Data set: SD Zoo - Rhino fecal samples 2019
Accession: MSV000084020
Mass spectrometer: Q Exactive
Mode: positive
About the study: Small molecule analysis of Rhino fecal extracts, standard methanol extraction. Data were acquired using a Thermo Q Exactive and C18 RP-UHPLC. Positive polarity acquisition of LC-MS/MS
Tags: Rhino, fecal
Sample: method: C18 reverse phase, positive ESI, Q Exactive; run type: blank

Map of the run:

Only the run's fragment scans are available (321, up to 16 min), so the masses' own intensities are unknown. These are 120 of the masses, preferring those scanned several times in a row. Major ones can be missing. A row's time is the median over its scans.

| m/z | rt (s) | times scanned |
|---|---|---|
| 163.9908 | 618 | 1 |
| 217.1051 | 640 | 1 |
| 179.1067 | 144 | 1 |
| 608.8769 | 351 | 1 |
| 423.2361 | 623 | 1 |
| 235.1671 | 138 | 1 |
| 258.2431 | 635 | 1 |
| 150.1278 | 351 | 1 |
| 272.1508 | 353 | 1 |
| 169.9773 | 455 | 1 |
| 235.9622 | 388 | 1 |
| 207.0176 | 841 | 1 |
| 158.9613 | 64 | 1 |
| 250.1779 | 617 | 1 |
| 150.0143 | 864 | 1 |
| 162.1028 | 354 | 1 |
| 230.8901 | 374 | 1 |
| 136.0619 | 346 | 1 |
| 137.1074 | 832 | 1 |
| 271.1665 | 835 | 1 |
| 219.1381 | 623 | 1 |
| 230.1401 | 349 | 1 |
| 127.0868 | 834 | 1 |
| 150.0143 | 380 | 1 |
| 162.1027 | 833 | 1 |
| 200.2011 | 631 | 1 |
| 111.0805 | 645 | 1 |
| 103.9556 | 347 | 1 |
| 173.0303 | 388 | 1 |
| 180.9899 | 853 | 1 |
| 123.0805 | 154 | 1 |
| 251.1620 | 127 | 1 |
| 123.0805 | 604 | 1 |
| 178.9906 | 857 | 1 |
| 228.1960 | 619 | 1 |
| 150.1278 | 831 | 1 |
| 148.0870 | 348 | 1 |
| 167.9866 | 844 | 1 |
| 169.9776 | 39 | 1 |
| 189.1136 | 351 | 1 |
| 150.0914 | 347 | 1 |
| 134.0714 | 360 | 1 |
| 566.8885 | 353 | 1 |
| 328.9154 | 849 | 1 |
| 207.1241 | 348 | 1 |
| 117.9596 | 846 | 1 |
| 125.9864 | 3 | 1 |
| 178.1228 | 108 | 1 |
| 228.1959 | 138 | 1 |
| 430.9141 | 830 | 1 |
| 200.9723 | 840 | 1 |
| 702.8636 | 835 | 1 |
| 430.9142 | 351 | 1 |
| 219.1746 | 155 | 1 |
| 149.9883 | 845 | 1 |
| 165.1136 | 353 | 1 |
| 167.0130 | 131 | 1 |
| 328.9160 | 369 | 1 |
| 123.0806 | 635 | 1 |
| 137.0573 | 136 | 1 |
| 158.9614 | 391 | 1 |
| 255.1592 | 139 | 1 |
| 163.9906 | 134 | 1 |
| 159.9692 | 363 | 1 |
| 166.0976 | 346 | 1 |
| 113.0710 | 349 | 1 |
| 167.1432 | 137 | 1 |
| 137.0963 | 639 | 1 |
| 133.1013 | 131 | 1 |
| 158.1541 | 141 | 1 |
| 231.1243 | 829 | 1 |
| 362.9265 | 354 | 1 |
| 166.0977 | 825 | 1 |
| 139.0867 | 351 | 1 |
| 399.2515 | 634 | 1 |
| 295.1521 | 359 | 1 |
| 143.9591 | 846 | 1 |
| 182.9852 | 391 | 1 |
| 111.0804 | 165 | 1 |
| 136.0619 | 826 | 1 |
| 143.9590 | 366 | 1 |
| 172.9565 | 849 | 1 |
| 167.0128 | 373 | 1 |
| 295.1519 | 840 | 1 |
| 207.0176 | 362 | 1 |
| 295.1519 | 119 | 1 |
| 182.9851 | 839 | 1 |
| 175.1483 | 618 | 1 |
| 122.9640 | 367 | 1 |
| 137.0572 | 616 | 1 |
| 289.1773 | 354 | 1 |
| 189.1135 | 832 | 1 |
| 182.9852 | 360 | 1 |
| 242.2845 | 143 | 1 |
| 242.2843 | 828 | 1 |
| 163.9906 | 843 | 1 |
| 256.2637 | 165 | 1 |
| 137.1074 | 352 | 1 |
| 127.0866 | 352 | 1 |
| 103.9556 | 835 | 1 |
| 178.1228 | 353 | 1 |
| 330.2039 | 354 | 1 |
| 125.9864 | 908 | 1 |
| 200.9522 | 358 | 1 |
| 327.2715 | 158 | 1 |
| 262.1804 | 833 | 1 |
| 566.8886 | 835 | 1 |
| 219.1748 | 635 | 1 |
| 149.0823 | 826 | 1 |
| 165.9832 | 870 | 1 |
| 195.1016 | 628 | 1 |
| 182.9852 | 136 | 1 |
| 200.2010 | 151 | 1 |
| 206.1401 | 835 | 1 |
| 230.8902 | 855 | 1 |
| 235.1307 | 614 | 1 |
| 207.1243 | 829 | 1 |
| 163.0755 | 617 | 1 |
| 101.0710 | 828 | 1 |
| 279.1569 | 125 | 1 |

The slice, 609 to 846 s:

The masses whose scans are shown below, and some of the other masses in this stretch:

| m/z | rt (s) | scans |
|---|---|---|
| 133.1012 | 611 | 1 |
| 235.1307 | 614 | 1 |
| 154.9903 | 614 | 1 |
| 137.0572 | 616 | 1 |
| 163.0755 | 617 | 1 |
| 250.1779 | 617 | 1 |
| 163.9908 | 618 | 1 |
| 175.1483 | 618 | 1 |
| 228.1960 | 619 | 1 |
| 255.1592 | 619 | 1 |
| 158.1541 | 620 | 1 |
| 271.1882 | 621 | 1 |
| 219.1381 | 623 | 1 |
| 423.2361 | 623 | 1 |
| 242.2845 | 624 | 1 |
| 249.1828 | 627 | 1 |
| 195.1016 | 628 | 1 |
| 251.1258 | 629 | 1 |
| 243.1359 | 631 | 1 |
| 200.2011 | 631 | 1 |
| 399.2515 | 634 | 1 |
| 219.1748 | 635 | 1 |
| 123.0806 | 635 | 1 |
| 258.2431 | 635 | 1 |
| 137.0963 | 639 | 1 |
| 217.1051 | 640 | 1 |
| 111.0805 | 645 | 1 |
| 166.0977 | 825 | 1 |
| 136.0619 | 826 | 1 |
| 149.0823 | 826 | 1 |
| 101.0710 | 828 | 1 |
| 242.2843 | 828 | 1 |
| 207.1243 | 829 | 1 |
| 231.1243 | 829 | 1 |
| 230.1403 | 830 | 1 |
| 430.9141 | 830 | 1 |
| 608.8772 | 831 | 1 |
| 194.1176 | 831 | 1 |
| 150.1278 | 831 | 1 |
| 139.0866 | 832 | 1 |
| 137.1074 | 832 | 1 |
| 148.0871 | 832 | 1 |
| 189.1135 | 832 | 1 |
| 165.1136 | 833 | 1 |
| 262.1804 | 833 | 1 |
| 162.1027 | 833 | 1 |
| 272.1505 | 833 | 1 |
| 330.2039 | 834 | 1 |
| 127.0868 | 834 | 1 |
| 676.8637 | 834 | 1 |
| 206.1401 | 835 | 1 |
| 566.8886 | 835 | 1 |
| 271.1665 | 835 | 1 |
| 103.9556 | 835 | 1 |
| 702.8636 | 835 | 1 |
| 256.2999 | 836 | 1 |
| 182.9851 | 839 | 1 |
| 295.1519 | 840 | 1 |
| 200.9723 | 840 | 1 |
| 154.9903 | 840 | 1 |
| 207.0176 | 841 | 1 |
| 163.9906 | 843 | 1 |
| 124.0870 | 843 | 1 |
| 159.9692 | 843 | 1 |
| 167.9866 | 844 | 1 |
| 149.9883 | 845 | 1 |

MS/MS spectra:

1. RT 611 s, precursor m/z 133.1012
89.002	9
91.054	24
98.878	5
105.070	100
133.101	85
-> The ion is C10H13+.
Peak formulas, by exact mass:
  91.054: C7H7+
  105.070: C8H9+
  133.101: C10H13+ (precursor)

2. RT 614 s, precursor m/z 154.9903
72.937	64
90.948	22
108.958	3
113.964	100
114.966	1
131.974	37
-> Likely inorganic or metal-containing ion.

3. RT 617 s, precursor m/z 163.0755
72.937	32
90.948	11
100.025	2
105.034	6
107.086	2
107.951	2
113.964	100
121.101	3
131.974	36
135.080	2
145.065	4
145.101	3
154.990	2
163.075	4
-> Best ion formula, uncertain: C10H11O2+. Some main peaks are unassigned, so the spectrum may be mixed.

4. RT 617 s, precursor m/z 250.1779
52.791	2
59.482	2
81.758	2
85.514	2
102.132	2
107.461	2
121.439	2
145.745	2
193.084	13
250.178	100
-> The ion is C13H25NNaO2+. Another ion of the same compound would help confirm this.

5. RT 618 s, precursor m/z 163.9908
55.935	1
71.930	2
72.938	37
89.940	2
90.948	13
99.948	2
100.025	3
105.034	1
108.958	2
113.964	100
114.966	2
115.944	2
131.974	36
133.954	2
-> Likely inorganic or metal-containing ion.

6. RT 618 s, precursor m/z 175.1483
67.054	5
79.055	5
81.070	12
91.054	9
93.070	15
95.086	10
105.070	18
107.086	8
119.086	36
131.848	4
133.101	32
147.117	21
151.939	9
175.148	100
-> The ion is C13H19+. May be an in-source fragment.
Peak formulas, by exact mass:
  67.054: C5H7+
  79.055: C6H7+
  81.070: C6H9+
  91.054: C7H7+
  93.070: C7H9+
  95.086: C7H11+
  105.070: C8H9+
  107.086: C8H11+
  119.086: C9H11+
  133.101: C10H13+
  147.117: C11H15+
  175.148: C13H19+ (precursor)

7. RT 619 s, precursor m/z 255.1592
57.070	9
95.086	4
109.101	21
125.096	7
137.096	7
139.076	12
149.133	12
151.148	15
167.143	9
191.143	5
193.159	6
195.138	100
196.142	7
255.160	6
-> The ion is C14H23O4+.
Peak formulas, by exact mass:
  57.070: C4H9+
  95.086: C7H11+
  109.101: C8H13+
  125.096: C8H13O+
  137.096: C9H13O+
  139.076: C8H11O2+
  149.133: C11H17+
  151.148: C11H19+
  167.143: C11H19O+
  191.143: C13H19O+
  193.159: C13H21O+
  195.138: C12H19O2+
  255.160: C14H23O4+ (precursor)

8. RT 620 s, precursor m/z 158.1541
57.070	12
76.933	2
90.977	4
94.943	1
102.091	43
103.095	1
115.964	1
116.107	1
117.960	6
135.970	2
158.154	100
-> C9H20NO+; most likely C9H19NO as [M+H]+. No structure assigned.
Peak formulas, by exact mass:
  57.070: C4H9+
  102.091: C5H12NO+
  158.154: C9H20NO+ (precursor)

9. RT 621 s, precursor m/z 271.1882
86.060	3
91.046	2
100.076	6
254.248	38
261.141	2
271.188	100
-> Not annotated.

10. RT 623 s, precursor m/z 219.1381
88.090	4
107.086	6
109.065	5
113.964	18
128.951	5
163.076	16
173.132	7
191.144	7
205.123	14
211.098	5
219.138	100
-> The ion is C14H19O2+.
Peak formulas, by exact mass:
  107.086: C8H11+
  109.065: C7H9O+
  163.076: C10H11O2+
  173.132: C13H17+
  191.144: C13H19O+
  205.123: C13H17O2+
  219.138: C14H19O2+ (precursor)

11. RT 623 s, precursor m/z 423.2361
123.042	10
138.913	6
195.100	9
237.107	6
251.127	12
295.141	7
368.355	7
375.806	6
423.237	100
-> The ion is C21H36NaO7+. This scan alone may not settle the call.

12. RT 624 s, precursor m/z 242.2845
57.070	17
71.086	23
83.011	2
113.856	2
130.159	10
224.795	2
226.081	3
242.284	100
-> The ion is C16H36N+. Class: Organonitrogen compounds.
Peak formulas, by exact mass:
  57.070: C4H9+
  71.086: C5H11+
  130.159: C8H20N+
  242.284: C16H36N+ (precursor)

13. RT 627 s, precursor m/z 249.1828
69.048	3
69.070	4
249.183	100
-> Best ion formula, uncertain: C14H26NaO2+. May be an in-source fragment.
Peak formulas, by exact mass:
  69.070: C5H9+
  249.183: C14H26NaO2+ (precursor)

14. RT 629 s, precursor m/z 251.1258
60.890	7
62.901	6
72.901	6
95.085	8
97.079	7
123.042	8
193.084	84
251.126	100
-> The ion is C12H20NaO4+.
Peak formulas, by exact mass:
  95.085: C7H11+
  123.042: C5H8NaO2+
  193.084: C9H14NaO3+
  251.126: C12H20NaO4+ (precursor)

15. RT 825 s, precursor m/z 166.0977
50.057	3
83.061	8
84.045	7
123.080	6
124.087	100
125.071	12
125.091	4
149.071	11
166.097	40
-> The ion is C8H12N3O+.
Peak formulas, by exact mass:
  83.061: C4H7N2+
  84.045: C4H6NO+
  124.087: C6H10N3+
  125.071: C6H9N2O+
  149.071: C8H9N2O+
  166.097: C8H12N3O+ (precursor)

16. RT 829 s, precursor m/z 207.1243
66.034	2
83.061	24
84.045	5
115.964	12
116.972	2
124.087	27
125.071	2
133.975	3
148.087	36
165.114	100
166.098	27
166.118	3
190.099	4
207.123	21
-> The ion is C10H15N4O+.
Peak formulas, by exact mass:
  83.061: C4H7N2+
  84.045: C4H6NO+
  124.087: C6H10N3+
  148.087: C8H10N3+
  165.114: C8H13N4+
  166.098: C8H12N3O+
  207.123: C10H15N4O+ (precursor)

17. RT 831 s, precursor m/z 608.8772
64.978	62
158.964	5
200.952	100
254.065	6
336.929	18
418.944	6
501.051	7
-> Likely inorganic or metal-containing ion.

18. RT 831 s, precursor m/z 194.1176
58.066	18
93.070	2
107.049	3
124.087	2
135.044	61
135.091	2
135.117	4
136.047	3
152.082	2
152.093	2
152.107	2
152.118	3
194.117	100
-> Tentatively (4-carboxyphenyl)methyl-trimethylazanium, C[N+](C)(C)Cc1ccc(C(=O)O)cc1 (C11H16NO2, [M]+).
Candidates for C11H16NO2 [M]+, with the chance of each:
  0.56 (4-carboxyphenyl)methyl-trimethylazanium, C[N+](C)(C)Cc1ccc(C(=O)O)cc1
  0.06 (3-carboxyphenyl)methyl-trimethylazanium, C[N+](C)(C)Cc1cccc(C(=O)O)c1
  0.38 other
Peak formulas, by exact mass:
  58.066: C3H8N+
  107.049: C7H7O+
  135.044: C8H7O2+
  135.117: C10H15+
  194.117: C11H16NO2+ (precursor)

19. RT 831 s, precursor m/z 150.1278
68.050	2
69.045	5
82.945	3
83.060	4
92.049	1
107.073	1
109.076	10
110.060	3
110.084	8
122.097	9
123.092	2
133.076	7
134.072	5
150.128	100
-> The ion is C10H16N+.

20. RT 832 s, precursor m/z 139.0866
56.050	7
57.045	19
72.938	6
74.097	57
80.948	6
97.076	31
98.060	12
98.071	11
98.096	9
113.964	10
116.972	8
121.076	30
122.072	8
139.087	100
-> C7H11N2O+; most likely C7H10N2O as [M+H]+. No structure assigned.

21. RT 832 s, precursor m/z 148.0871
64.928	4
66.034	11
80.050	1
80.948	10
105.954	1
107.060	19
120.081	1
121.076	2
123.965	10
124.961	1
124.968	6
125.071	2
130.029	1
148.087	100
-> Best ion formula, uncertain: C8H10N3+.
Peak formulas, by exact mass:
  66.034: C4H4N+
  80.050: C5H6N+
  107.060: C6H7N2+
  121.076: C7H9N2+
  148.087: C8H10N3+ (precursor)

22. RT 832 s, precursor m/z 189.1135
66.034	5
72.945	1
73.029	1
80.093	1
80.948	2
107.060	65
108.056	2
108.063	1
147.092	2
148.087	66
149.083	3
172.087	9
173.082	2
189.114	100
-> The ion is C10H13N4+. May be an in-source fragment.
Peak formulas, by exact mass:
  66.034: C4H4N+
  107.060: C6H7N2+
  148.087: C8H10N3+
  149.083: C7H9N4+
  172.087: C10H10N3+
  189.114: C10H13N4+ (precursor)

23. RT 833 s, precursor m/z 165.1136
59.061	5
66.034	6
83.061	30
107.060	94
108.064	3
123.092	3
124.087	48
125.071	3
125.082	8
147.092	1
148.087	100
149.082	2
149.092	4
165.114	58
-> The ion is C8H13N4+.
Peak formulas, by exact mass:
  59.061: C2H7N2+
  66.034: C4H4N+
  83.061: C4H7N2+
  107.060: C6H7N2+
  124.087: C6H10N3+
  125.082: C5H9N4+
  148.087: C8H10N3+
  165.114: C8H13N4+ (precursor)

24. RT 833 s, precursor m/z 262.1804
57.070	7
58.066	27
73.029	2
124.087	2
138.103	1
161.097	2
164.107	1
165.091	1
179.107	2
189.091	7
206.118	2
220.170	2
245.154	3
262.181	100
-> The ion is C16H24NO2+.
Peak formulas, by exact mass:
  57.070: C4H9+
  58.066: C3H8N+
  73.029: C3H5O2+
  161.097: C11H13O+
  164.107: C10H14NO+
  165.091: C10H13O2+
  179.107: C11H15O2+
  189.091: C12H13O2+
  206.118: C12H16NO2+
  220.170: C14H22NO+
  245.154: C16H21O2+
  262.181: C16H24NO2+ (precursor)

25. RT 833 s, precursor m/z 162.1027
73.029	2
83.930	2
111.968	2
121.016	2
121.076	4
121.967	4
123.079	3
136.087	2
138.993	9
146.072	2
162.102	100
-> Best ion formula, uncertain: C9H12N3+. This scan alone may not settle the call.

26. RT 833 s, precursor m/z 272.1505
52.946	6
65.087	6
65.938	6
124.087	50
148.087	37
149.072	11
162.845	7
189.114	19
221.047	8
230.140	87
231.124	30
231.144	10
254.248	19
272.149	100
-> Losses from the precursor: C2H2O to 230.140.

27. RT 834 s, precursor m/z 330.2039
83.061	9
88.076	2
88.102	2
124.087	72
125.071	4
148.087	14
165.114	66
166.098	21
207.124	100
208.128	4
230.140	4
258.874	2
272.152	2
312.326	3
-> Unknown.

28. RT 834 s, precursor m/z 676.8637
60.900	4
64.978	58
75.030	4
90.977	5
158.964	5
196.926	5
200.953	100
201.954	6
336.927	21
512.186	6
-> Likely inorganic or metal-containing ion.

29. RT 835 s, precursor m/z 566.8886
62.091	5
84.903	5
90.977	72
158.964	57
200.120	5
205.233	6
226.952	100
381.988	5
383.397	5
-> Likely salt cluster ion.

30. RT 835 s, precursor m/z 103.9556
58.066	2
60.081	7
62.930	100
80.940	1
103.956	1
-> Likely inorganic or metal-containing ion. This scan alone may not settle the call.

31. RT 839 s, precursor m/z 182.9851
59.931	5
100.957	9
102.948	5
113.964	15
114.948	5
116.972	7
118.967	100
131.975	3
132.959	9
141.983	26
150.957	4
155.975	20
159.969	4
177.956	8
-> Likely inorganic or metal-containing ion.

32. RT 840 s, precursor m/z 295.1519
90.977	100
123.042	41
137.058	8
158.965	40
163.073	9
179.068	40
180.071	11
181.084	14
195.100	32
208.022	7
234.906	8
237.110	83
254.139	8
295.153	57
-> Best ion formula, uncertain: C14H24NaO5+.
Peak formulas, by exact mass:
  123.042: C5H8NaO2+
  137.058: C6H10NaO2+
  163.073: C8H12NaO2+
  179.068: C8H12NaO3+
  181.084: C8H14NaO3+
  195.100: C9H16NaO3+
  237.110: C11H18NaO4+
  295.153: C14H24NaO5+ (precursor)

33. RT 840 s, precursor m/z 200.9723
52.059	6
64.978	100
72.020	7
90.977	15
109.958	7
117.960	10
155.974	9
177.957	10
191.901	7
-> Likely inorganic or metal-containing ion.

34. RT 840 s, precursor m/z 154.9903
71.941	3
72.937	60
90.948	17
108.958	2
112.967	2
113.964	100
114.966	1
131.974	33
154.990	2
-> Likely inorganic or metal-containing ion.

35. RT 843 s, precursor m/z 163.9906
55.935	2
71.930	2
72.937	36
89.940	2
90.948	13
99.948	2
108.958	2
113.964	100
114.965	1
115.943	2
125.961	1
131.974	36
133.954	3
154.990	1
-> Likely inorganic or metal-containing ion.

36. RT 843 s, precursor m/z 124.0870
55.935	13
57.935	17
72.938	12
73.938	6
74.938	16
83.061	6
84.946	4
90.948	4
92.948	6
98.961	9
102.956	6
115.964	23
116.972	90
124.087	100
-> Likely inorganic or metal-containing ion.

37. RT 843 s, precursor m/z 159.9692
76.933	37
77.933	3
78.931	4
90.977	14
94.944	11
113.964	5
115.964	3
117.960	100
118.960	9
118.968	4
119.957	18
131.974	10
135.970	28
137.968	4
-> Likely inorganic or metal-containing ion.

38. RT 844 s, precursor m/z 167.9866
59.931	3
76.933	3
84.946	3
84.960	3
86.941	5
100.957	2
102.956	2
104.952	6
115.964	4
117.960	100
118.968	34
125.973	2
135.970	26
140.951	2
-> Likely inorganic or metal-containing ion.

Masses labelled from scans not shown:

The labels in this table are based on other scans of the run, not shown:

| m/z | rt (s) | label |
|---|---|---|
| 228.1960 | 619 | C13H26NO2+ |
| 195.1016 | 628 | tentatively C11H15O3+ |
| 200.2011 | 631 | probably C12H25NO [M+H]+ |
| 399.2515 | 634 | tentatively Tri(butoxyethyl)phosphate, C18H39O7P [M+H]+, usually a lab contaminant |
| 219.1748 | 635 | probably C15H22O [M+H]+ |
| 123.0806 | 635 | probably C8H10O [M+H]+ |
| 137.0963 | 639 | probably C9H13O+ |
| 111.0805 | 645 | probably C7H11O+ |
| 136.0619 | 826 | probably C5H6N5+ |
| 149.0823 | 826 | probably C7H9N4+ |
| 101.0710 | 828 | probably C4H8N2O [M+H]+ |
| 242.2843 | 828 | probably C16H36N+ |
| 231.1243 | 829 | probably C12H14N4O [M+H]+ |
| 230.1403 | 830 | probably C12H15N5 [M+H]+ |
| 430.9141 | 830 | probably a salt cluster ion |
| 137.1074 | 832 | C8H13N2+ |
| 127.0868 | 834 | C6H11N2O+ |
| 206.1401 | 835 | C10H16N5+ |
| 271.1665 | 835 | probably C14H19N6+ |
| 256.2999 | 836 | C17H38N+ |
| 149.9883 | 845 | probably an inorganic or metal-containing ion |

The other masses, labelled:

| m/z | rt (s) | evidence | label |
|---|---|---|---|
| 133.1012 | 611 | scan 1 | C10H13+ |
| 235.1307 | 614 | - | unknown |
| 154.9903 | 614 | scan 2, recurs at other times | probably an inorganic or metal-containing ion (perhaps background, or a peak's tail) |
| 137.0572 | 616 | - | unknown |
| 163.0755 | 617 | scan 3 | tentatively C10H11O2+ (the spectrum may be mixed) |
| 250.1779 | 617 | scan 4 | probably C13H25NNaO2+ |
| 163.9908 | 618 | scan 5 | probably an inorganic or metal-containing ion |
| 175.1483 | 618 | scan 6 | C13H19+ |
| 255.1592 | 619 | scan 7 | C14H23O4+ |
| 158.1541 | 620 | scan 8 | probably C9H19NO [M+H]+ |
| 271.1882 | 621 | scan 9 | unknown |
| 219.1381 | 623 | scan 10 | C14H19O2+ |
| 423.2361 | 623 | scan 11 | probably C21H36NaO7+ |
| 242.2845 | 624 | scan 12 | C16H36N+ |
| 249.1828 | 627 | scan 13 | tentatively C14H26NaO2+ |
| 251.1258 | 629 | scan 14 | C12H20NaO4+ |
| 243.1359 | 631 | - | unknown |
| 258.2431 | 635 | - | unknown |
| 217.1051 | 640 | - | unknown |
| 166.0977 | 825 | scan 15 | C8H12N3O+ |
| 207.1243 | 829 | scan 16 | C10H15N4O+ |
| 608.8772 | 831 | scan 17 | probably an inorganic or metal-containing ion |
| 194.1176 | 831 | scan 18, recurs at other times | tentatively (4-carboxyphenyl)methyl-trimethylazanium, C11H16NO2 [M]+, usually a lab contaminant (perhaps background, or a peak's tail) |
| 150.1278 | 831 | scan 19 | probably C10H16N+ |
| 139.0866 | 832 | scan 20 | probably C7H10N2O [M+H]+ |
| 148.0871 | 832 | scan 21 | tentatively C8H10N3+ |
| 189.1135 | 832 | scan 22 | C10H13N4+ |
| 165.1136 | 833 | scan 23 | C8H13N4+ |
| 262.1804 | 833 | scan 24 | C16H24NO2+ |
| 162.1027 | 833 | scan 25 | tentatively C9H12N3+ |
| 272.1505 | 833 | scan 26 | unknown |
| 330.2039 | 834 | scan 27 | unknown |
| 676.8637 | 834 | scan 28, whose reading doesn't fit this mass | unknown |
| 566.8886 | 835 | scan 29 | probably a salt cluster ion |
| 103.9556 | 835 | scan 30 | probably an inorganic or metal-containing ion |
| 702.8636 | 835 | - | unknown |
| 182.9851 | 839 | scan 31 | probably an inorganic or metal-containing ion |
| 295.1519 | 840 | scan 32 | tentatively C14H24NaO5+ |
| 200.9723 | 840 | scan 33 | probably an inorganic or metal-containing ion |
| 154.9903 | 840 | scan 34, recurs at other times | probably an inorganic or metal-containing ion (perhaps background, or a peak's tail) |
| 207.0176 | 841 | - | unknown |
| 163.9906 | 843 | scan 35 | probably an inorganic or metal-containing ion |
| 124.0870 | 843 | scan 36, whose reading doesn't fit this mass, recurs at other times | unknown (perhaps background, or a peak's tail) |
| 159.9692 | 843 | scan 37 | probably an inorganic or metal-containing ion |
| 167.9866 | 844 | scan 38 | probably an inorganic or metal-containing ion |